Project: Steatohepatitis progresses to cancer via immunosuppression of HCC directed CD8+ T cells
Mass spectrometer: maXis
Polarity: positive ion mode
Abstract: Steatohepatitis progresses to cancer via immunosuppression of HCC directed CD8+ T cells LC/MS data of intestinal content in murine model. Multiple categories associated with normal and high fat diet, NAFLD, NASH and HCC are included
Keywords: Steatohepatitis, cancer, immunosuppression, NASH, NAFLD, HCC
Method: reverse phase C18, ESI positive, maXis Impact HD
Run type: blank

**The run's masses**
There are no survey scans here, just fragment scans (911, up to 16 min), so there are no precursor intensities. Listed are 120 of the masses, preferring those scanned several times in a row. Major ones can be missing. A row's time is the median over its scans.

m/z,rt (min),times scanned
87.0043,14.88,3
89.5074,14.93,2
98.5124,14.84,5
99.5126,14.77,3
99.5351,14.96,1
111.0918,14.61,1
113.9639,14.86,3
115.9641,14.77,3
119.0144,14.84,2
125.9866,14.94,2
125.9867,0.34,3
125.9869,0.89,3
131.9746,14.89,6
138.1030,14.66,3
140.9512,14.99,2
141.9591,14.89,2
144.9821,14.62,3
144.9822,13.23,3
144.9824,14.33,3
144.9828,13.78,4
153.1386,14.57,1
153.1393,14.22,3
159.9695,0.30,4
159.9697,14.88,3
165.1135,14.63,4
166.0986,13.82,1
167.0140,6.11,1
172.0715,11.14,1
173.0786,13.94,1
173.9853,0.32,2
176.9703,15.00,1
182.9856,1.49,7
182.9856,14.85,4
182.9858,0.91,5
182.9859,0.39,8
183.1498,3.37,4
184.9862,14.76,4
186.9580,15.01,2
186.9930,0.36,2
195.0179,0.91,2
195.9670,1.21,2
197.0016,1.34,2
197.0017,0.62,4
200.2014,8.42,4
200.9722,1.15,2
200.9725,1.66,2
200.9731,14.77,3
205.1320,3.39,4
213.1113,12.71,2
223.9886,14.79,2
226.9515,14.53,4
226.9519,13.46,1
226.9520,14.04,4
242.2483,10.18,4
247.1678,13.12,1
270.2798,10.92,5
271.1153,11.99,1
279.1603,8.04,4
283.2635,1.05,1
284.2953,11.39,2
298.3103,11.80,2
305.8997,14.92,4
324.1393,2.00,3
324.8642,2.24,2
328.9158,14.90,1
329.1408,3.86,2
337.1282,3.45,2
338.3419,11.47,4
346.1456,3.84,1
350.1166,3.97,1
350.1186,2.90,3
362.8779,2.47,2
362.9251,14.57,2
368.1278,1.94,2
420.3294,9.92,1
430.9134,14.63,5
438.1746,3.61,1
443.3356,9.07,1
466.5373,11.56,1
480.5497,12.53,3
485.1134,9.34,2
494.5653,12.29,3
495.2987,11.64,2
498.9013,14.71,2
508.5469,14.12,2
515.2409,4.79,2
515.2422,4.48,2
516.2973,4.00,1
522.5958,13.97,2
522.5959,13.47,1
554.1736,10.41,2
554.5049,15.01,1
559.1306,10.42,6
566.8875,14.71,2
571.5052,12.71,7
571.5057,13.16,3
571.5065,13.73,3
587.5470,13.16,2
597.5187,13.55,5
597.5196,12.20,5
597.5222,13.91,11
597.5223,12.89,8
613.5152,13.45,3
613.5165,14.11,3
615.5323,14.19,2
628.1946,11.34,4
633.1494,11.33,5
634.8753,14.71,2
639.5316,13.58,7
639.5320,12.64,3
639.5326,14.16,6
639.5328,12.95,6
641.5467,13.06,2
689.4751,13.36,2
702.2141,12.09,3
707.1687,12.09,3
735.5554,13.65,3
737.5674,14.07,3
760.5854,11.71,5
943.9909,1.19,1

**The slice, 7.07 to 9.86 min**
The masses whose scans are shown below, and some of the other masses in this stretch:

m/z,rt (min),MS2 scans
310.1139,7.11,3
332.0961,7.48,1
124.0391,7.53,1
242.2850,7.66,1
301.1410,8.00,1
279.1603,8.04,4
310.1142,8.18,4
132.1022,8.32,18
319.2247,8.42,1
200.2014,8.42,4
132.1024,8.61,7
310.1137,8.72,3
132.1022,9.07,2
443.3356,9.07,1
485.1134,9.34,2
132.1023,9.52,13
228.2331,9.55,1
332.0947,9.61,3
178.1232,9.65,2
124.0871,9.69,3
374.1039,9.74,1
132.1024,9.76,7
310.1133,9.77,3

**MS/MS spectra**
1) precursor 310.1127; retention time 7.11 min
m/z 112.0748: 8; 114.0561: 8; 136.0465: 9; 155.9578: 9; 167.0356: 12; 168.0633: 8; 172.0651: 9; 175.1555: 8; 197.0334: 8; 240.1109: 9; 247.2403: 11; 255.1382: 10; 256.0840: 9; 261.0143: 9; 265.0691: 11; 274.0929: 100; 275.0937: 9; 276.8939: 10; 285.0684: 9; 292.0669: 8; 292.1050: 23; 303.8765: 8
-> The ion is C11H20NO9+.
Peak formulas, by exact mass:
- 292.1050: C11H18NO8+ (H2O lost)
- 274.0929: C11H16NO7+ (2 H2O lost)
- 256.0840: C11H14NO6+ (3 H2O lost)
- 167.0356: C8H7O4+
- 114.0561: C5H8NO2+ (C6H12O7 lost)
- 112.0748: C6H10NO+ (C5H10O8 lost)
Candidates for C11H19NO9 [M+H]+, with the chance of each:
- 24% N-acetylneuraminate, CC(=O)NC1C(O)CC(O)(C(=O)O)OC1C(O)C(O)CO
- 10% Aceneuramic acid, CC(=O)NC(C(O)CC(=O)C(=O)O)C(O)C(O)C(O)CO
- 9% CC(=O)NC(C(O)C(O)CO)C1OC(O)(C(=O)O)CC1O
- 57% not listed

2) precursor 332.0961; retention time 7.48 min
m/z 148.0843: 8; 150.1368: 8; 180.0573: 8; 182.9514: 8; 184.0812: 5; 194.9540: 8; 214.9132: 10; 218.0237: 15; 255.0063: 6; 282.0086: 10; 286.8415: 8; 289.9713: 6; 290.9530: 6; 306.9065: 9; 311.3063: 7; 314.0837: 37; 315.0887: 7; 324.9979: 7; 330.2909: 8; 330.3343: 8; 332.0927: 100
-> Tentative composition C11H19NNaO9+. This ion alone may not settle the call.

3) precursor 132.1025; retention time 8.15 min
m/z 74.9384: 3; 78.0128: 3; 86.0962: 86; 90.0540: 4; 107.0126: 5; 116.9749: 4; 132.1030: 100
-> C6H14NO2+; most likely C6H13NO2 as [M+H]+. No structure assigned. Likely class: Carboxylic acids and derivatives.
Peak formulas, by exact mass:
- 132.1030: C6H14NO2+ precursor
- 90.0540: C3H8NO2+ (C3H6 lost)
- 86.0962: C5H12N+ (CH2O2 lost)
Candidates for C6H13NO2 [M+H]+, with the chance of each:
- 15% Isoleucine, CCC(C)C(N)C(=O)O
- 5% Leucine, CC(C)CC(N)C(=O)O
- 3% 2-(propylamino)propanoic acid, CCCNC(C)C(=O)O
- 77% not listed

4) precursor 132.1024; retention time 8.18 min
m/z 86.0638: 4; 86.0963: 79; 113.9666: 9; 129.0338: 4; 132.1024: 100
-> C6H14NO2+; most likely C6H13NO2 as [M+H]+. No structure assigned. Likely class: Carboxylic acids and derivatives.
Peak formulas, by exact mass:
- 132.1024: C6H14NO2+ precursor
- 86.0963: C5H12N+ (CH2O2 lost)
Candidates for C6H13NO2 [M+H]+, with the chance of each:
- 9% Leucine, CC(C)CC(N)C(=O)O
- 4% Isoleucine, CCC(C)C(N)C(=O)O
- 87% not listed

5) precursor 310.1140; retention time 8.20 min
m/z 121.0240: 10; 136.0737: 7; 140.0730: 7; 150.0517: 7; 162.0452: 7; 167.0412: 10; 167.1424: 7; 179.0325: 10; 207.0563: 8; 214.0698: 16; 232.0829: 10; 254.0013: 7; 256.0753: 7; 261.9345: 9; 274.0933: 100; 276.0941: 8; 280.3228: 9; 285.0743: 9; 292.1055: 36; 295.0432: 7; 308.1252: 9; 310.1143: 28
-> The ion is C11H20NO9+.
Peak formulas, by exact mass:
- 310.1143: C11H20NO9+ precursor
- 292.1055: C11H18NO8+ (H2O lost)
- 274.0933: C11H16NO7+ (2 H2O lost)
- 232.0829: C9H14NO6+ (C2H6O3 lost)
- 214.0698: C9H12NO5+
- 179.0325: C9H7O4+
Candidates for C11H19NO9 [M+H]+, with the chance of each:
- 9% N-acetylneuraminate, CC(=O)NC1C(O)CC(O)(C(=O)O)OC1C(O)C(O)CO
- 7% CC(=O)NC(C(O)C(O)CO)C1OC(O)(C(=O)O)CC1O
- 6% Aceneuramic acid, CC(=O)NC(C(O)CC(=O)C(=O)O)C(O)C(O)C(O)CO
- 78% not listed

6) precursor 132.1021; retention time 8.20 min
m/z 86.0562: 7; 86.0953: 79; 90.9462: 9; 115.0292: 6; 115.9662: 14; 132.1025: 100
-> C6H14NO2+; most likely C6H13NO2 as [M+H]+. No structure assigned. Likely class: Carboxylic acids and derivatives.
Peak formulas, by exact mass:
- 132.1025: C6H14NO2+ precursor
- 86.0953: C5H12N+ (CH2O2 lost)
Candidates for C6H13NO2 [M+H]+, with the chance of each:
- 9% Leucine, CC(C)CC(N)C(=O)O
- 4% Isoleucine, CCC(C)C(N)C(=O)O
- 87% not listed

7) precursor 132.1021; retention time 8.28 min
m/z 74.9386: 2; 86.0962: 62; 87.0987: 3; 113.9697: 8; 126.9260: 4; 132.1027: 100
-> C6H14NO2+; most likely C6H13NO2 as [M+H]+. No structure assigned. Likely class: Carboxylic acids and derivatives.
Peak formulas, by exact mass:
- 132.1027: C6H14NO2+ precursor
- 86.0962: C5H12N+ (CH2O2 lost)
Candidates for C6H13NO2 [M+H]+, with the chance of each:
- 26% Leucine, CC(C)CC(N)C(=O)O
- 74% not listed

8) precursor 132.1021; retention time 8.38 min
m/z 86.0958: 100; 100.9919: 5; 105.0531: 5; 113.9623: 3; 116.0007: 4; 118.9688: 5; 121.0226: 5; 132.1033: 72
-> C6H14NO2+; most likely C6H13NO2 as [M+H]+. No structure assigned. Likely class: Carboxylic acids and derivatives.
Peak formulas, by exact mass:
- 132.1033: C6H14NO2+ precursor
- 86.0958: C5H12N+ (CH2O2 lost)
Candidates for C6H13NO2 [M+H]+, with the chance of each:
- 14% Isoleucine, CCC(C)C(N)C(=O)O
- 5% Leucine, CC(C)CC(N)C(=O)O
- 81% not listed

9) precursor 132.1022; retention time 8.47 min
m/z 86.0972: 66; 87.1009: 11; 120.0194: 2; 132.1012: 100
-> C6H14NO2+; most likely C6H13NO2 as [M+H]+. No structure assigned. Likely class: Carboxylic acids and derivatives.
Peak formulas, by exact mass:
- 132.1012: C6H14NO2+ precursor
- 86.0972: C5H12N+ (CH2O2 lost)
Candidates for C6H13NO2 [M+H]+, with the chance of each:
- 26% Isoleucine, CCC(C)C(N)C(=O)O
- 5% Leucine, CC(C)CC(N)C(=O)O
- 69% not listed

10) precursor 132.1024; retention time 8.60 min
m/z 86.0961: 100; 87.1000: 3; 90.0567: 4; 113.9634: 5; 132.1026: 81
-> C6H14NO2+; most likely C6H13NO2 as [M+H]+. No structure assigned. Likely class: Carboxylic acids and derivatives.
Peak formulas, by exact mass:
- 132.1026: C6H14NO2+ precursor
- 86.0961: C5H12N+ (CH2O2 lost)
Candidates for C6H13NO2 [M+H]+, with the chance of each:
- 50% Leucine, CC(C)CC(N)C(=O)O
- 4% 2-(propylamino)propanoic acid, CCCNC(C)C(=O)O
- 4% 2-(propan-2-ylamino)propanoic acid, CC(C)NC(C)C(=O)O
- 42% not listed

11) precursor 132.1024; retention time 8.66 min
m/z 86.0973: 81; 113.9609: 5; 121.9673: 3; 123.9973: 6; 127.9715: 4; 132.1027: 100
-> C6H14NO2+; most likely C6H13NO2 as [M+H]+. No structure assigned. Likely class: Carboxylic acids and derivatives.
Peak formulas, by exact mass:
- 132.1027: C6H14NO2+ precursor
- 86.0973: C5H12N+ (CH2O2 lost)
Candidates for C6H13NO2 [M+H]+, with the chance of each:
- 26% Isoleucine, CCC(C)C(N)C(=O)O
- 5% Leucine, CC(C)CC(N)C(=O)O
- 69% not listed

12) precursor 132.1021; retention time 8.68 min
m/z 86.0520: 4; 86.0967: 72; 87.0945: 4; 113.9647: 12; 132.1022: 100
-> C6H14NO2+; most likely C6H13NO2 as [M+H]+. No structure assigned. Likely class: Carboxylic acids and derivatives.
Peak formulas, by exact mass:
- 132.1022: C6H14NO2+ precursor
- 86.0967: C5H12N+ (CH2O2 lost)
Candidates for C6H13NO2 [M+H]+, with the chance of each:
- 26% Isoleucine, CCC(C)C(N)C(=O)O
- 5% Leucine, CC(C)CC(N)C(=O)O
- 69% not listed

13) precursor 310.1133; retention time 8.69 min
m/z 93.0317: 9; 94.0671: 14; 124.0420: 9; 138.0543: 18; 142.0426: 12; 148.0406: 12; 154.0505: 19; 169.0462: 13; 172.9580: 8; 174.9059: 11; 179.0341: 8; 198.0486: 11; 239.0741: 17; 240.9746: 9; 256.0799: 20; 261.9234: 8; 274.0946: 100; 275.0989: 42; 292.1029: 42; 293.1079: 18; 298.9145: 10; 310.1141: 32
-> C11H20NO9+; most likely C11H19NO9 as [M+H]+. No structure assigned.
Peak formulas, by exact mass:
- 310.1141: C11H20NO9+ precursor
- 292.1029: C11H18NO8+ (H2O lost)
- 274.0946: C11H16NO7+ (2 H2O lost)
- 256.0799: C11H14NO6+ (3 H2O lost)
- 239.0741: C8H15O8+ (C3H5NO lost)
- 179.0341: C9H7O4+
- 154.0505: C7H8NO3+
- 148.0406: C8H6NO2+
- 138.0543: C7H8NO2+
- 93.0317: C6H5O+
Candidates for C11H19NO9 [M+H]+, with the chance of each:
- 32% Aceneuramic acid, CC(=O)NC(C(O)CC(=O)C(=O)O)C(O)C(O)C(O)CO
- 16% N-acetylneuraminate, CC(=O)NC1C(O)CC(O)(C(=O)O)OC1C(O)C(O)CO
- 6% CC(=O)NC(C(O)C(O)CO)C1OC(O)(C(=O)O)CC1O
- 46% not listed

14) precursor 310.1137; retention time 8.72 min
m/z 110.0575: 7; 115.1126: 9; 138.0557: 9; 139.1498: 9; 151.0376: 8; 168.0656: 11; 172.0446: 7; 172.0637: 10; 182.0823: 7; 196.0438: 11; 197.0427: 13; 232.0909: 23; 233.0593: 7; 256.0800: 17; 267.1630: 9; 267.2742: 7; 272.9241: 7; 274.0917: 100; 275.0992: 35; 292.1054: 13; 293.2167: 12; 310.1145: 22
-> The ion is C11H20NO9+.
Peak formulas, by exact mass:
- 310.1145: C11H20NO9+ precursor
- 292.1054: C11H18NO8+ (H2O lost)
- 274.0917: C11H16NO7+ (2 H2O lost)
- 256.0800: C11H14NO6+ (3 H2O lost)
- 197.0427: C9H9O5+
- 196.0438: C5H10NO7+ (C6H10O2 lost)
- 182.0823: C9H12NO3+
- 172.0446: C3H10NO7+ (C8H10O2 lost)
- 168.0656: C8H10NO3+
- 151.0376: C8H7O3+
- 138.0557: C7H8NO2+
- 115.1126: C7H15O+ (C4H5NO8 lost)
Candidates for C11H19NO9 [M+H]+, with the chance of each:
- 24% Aceneuramic acid, CC(=O)NC(C(O)CC(=O)C(=O)O)C(O)C(O)C(O)CO
- 19% N-acetylneuraminate, CC(=O)NC1C(O)CC(O)(C(=O)O)OC1C(O)C(O)CO
- 8% CC(=O)NC(C(O)C(O)CO)C1OC(O)(C(=O)O)CC1O
- 49% not listed

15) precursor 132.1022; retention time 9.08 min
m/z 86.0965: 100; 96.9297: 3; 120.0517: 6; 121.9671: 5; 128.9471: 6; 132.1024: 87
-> C6H14NO2+; most likely C6H13NO2 as [M+H]+. No structure assigned. Likely class: Carboxylic acids and derivatives.
Peak formulas, by exact mass:
- 132.1024: C6H14NO2+ precursor
- 86.0965: C5H12N+ (CH2O2 lost)
Candidates for C6H13NO2 [M+H]+, with the chance of each:
- 26% Isoleucine, CCC(C)C(N)C(=O)O
- 5% Leucine, CC(C)CC(N)C(=O)O
- 69% not listed

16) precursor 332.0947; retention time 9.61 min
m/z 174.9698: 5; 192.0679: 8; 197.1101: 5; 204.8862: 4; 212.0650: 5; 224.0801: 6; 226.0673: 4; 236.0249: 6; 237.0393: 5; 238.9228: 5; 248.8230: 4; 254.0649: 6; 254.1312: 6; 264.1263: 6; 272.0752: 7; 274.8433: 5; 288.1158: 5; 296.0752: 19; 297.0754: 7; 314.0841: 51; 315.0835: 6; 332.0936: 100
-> C11H19NNaO9+; most likely C11H19NO9 as [M+Na]+. No structure assigned.
Peak formulas, by exact mass:
- 332.0936: C11H19NNaO9+ precursor
- 314.0841: C11H17NNaO8+ (H2O lost)
- 226.0673: C8H13NNaO5+ (C3H6O4 lost)
Candidates for C11H19NO9 [M+Na]+, with the chance of each:
- 21% N-acetylneuraminate, CC(=O)NC1C(O)CC(O)(C(=O)O)OC1C(O)C(O)CO
- 79% not listed

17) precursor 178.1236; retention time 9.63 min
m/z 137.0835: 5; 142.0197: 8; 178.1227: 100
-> Tentative composition C11H16NO+. A better scan would help confirm this.

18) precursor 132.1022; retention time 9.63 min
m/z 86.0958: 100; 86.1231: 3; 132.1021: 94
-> C6H14NO2+; most likely C6H13NO2 as [M+H]+. No structure assigned. A better scan would help confirm this.
Peak formulas, by exact mass:
- 132.1021: C6H14NO2+ precursor
- 86.0958: C5H12N+ (CH2O2 lost)
Candidates for C6H13NO2 [M+H]+, with the chance of each:
- 23% Isoleucine, CCC(C)C(N)C(=O)O
- 5% Leucine, CC(C)CC(N)C(=O)O
- 72% not listed

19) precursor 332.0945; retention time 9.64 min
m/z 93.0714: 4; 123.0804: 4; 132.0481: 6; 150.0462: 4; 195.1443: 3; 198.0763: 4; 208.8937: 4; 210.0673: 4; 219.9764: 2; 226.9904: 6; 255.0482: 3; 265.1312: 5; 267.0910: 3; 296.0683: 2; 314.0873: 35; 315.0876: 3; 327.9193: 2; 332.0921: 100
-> C11H19NNaO9+; most likely C11H19NO9 as [M+Na]+. No structure assigned.
Peak formulas, by exact mass:
- 332.0921: C11H19NNaO9+ precursor
- 314.0873: C11H17NNaO8+ (H2O lost)
- 198.0763: C9H12NO4+
- 123.0804: C8H11O+
- 93.0714: C7H9+
Candidates for C11H19NO9 [M+Na]+, with the chance of each:
- 30% N-acetylneuraminate, CC(=O)NC1C(O)CC(O)(C(=O)O)OC1C(O)C(O)CO
- 4% O=C(O)CCC(NCC(=O)C(O)C(O)C(O)CO)C(=O)O
- 3% CC(=O)C1(N)C(O)CC(O)(C(=O)O)OC1C(O)C(O)CO
- 63% not listed

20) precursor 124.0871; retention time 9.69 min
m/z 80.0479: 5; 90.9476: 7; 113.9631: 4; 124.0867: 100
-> Tentative composition C6H10N3+. A better scan would help confirm this.

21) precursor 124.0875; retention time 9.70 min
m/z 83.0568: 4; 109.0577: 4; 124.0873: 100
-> Tentative composition C6H10N3+. A better scan would help confirm this.

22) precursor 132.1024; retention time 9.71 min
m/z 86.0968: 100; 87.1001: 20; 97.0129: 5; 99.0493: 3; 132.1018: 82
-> [M+H]+ of C6H13NO2; a weak lead is Leucine, CC(C)CC(N)C(=O)O or something close to it. Likely class: Carboxylic acids and derivatives.
Peak formulas, by exact mass:
- 132.1018: C6H14NO2+ precursor
- 86.0968: C5H12N+ (CH2O2 lost)

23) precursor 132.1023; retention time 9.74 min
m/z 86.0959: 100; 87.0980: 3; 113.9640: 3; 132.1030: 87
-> [M+H]+ of C6H13NO2; a weak lead is Leucine, CC(C)CC(N)C(=O)O or something close to it. Likely class: Carboxylic acids and derivatives.
Peak formulas, by exact mass:
- 132.1030: C6H14NO2+ precursor
- 86.0959: C5H12N+ (CH2O2 lost)

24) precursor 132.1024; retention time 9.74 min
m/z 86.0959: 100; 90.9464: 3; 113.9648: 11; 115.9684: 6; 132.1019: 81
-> [M+H]+ of C6H13NO2; a weak lead is Leucine, CC(C)CC(N)C(=O)O or something close to it. Likely class: Carboxylic acids and derivatives.
Peak formulas, by exact mass:
- 132.1019: C6H14NO2+ precursor
- 86.0959: C5H12N+ (CH2O2 lost)

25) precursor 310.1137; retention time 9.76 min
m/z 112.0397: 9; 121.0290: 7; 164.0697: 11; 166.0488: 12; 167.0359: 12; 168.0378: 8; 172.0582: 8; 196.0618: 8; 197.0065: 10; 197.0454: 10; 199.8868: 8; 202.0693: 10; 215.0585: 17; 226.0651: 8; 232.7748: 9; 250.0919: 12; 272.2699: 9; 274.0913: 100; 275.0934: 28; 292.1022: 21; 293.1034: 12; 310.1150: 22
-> C11H20NO9+; most likely C11H19NO9 as [M+H]+. No structure assigned.
Peak formulas, by exact mass:
- 310.1150: C11H20NO9+ precursor
- 292.1022: C11H18NO8+ (H2O lost)
- 274.0913: C11H16NO7+ (2 H2O lost)
- 250.0919: C9H16NO7+ (C2H4O2 lost)
- 202.0693: C8H12NO5+ (C3H8O4 lost)
- 197.0454: C9H9O5+
- 197.0065: C8H5O6+
- 196.0618: C9H10NO4+
- 166.0488: C8H8NO3+
- 164.0697: C9H10NO2+
- 121.0290: C7H5O2+
- 112.0397: C5H6NO2+ (C6H14O7 lost)
Candidates for C11H19NO9 [M+H]+, with the chance of each:
- 5% CC(=O)NC(C(O)C(O)CO)C1OC(O)(C(=O)O)CC1O
- 4% N-acetylneuraminate, CC(=O)NC1C(O)CC(O)(C(=O)O)OC1C(O)C(O)CO
- 3% CC(=O)NC1C(O)CC2(OC1C(O)C(O)CO)OC2(O)O
- 88% not listed

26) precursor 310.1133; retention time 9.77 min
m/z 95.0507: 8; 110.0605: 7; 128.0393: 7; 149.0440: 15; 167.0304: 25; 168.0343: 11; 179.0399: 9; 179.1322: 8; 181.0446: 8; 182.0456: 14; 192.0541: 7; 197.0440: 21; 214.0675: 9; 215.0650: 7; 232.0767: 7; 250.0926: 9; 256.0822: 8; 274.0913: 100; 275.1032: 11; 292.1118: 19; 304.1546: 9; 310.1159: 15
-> C11H20NO9+; most likely C11H19NO9 as [M+H]+. No structure assigned.
Peak formulas, by exact mass:
- 310.1159: C11H20NO9+ precursor
- 274.0913: C11H16NO7+ (2 H2O lost)
- 256.0822: C11H14NO6+ (3 H2O lost)
- 250.0926: C9H16NO7+ (C2H4O2 lost)
- 197.0440: C9H9O5+
- 182.0456: C8H8NO4+
- 149.0440: C5H9O5+ (C6H11NO4 lost)
- 110.0605: C6H8NO+
- 95.0507: C6H7O+
Candidates for C11H19NO9 [M+H]+, with the chance of each:
- 24% N-acetylneuraminate, CC(=O)NC1C(O)CC(O)(C(=O)O)OC1C(O)C(O)CO
- 20% CC(=O)NC(C(O)C(O)CO)C1OC(O)(C(=O)O)CC1O
- 12% CC(=O)NC1C(O)CC2(OC1C(O)C(O)CO)OC2(O)O
- 44% not listed

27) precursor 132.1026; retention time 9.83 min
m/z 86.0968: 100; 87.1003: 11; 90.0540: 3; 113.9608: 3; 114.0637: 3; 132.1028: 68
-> [M+H]+ of C6H13NO2; a weak lead is Leucine, CC(C)CC(N)C(=O)O or something close to it. Likely class: Carboxylic acids and derivatives.
Peak formulas, by exact mass:
- 132.1028: C6H14NO2+ precursor
- 86.0968: C5H12N+ (CH2O2 lost)

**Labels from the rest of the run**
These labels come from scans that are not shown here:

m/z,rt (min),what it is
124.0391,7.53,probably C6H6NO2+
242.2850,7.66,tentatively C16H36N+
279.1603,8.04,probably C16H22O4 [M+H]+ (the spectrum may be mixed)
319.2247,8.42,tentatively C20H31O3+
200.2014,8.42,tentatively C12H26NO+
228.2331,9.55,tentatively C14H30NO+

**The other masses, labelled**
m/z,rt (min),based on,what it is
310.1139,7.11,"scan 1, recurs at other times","C11H20NO9+ (perhaps background, or a peak's tail)"
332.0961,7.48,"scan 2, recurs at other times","tentatively C11H19NNaO9+ (perhaps background, or a peak's tail)"
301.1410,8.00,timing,probably [M+Na]+ of the molecule that gives 279.1603 (C16H22O4)
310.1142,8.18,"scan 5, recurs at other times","C11H20NO9+ (perhaps background, or a peak's tail)"
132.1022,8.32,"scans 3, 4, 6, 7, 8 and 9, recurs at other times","probably C6H13NO2 [M+H]+ (perhaps background, or a peak's tail)"
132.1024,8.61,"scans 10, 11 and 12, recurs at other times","probably C6H13NO2 [M+H]+ (perhaps background, or a peak's tail)"
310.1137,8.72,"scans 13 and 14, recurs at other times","probably C11H19NO9 [M+H]+ (perhaps background, or a peak's tail)"
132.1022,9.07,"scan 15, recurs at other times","probably C6H13NO2 [M+H]+ (perhaps background, or a peak's tail)"
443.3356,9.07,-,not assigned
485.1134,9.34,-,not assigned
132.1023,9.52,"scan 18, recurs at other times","probably C6H13NO2 [M+H]+ (perhaps background, or a peak's tail)"
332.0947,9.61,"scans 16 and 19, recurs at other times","probably C11H19NO9 [M+Na]+ (perhaps background, or a peak's tail)"
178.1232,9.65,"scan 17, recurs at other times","tentatively C11H16NO+ (perhaps background, or a peak's tail)"
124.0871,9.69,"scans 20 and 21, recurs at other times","tentatively C6H10N3+ (perhaps background, or a peak's tail)"
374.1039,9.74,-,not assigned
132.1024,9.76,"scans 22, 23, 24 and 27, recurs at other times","tentatively Leucine or an isomer, C6H13NO2 [M+H]+ (perhaps background, or a peak's tail)"
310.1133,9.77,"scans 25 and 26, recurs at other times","probably C11H19NO9 [M+H]+ (perhaps background, or a peak's tail)"

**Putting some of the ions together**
- At 8.04 min, 2 masses probably come from one molecule, C16H22O4: 279.1603 [M+H]+ and 301.1410 [M+Na]+.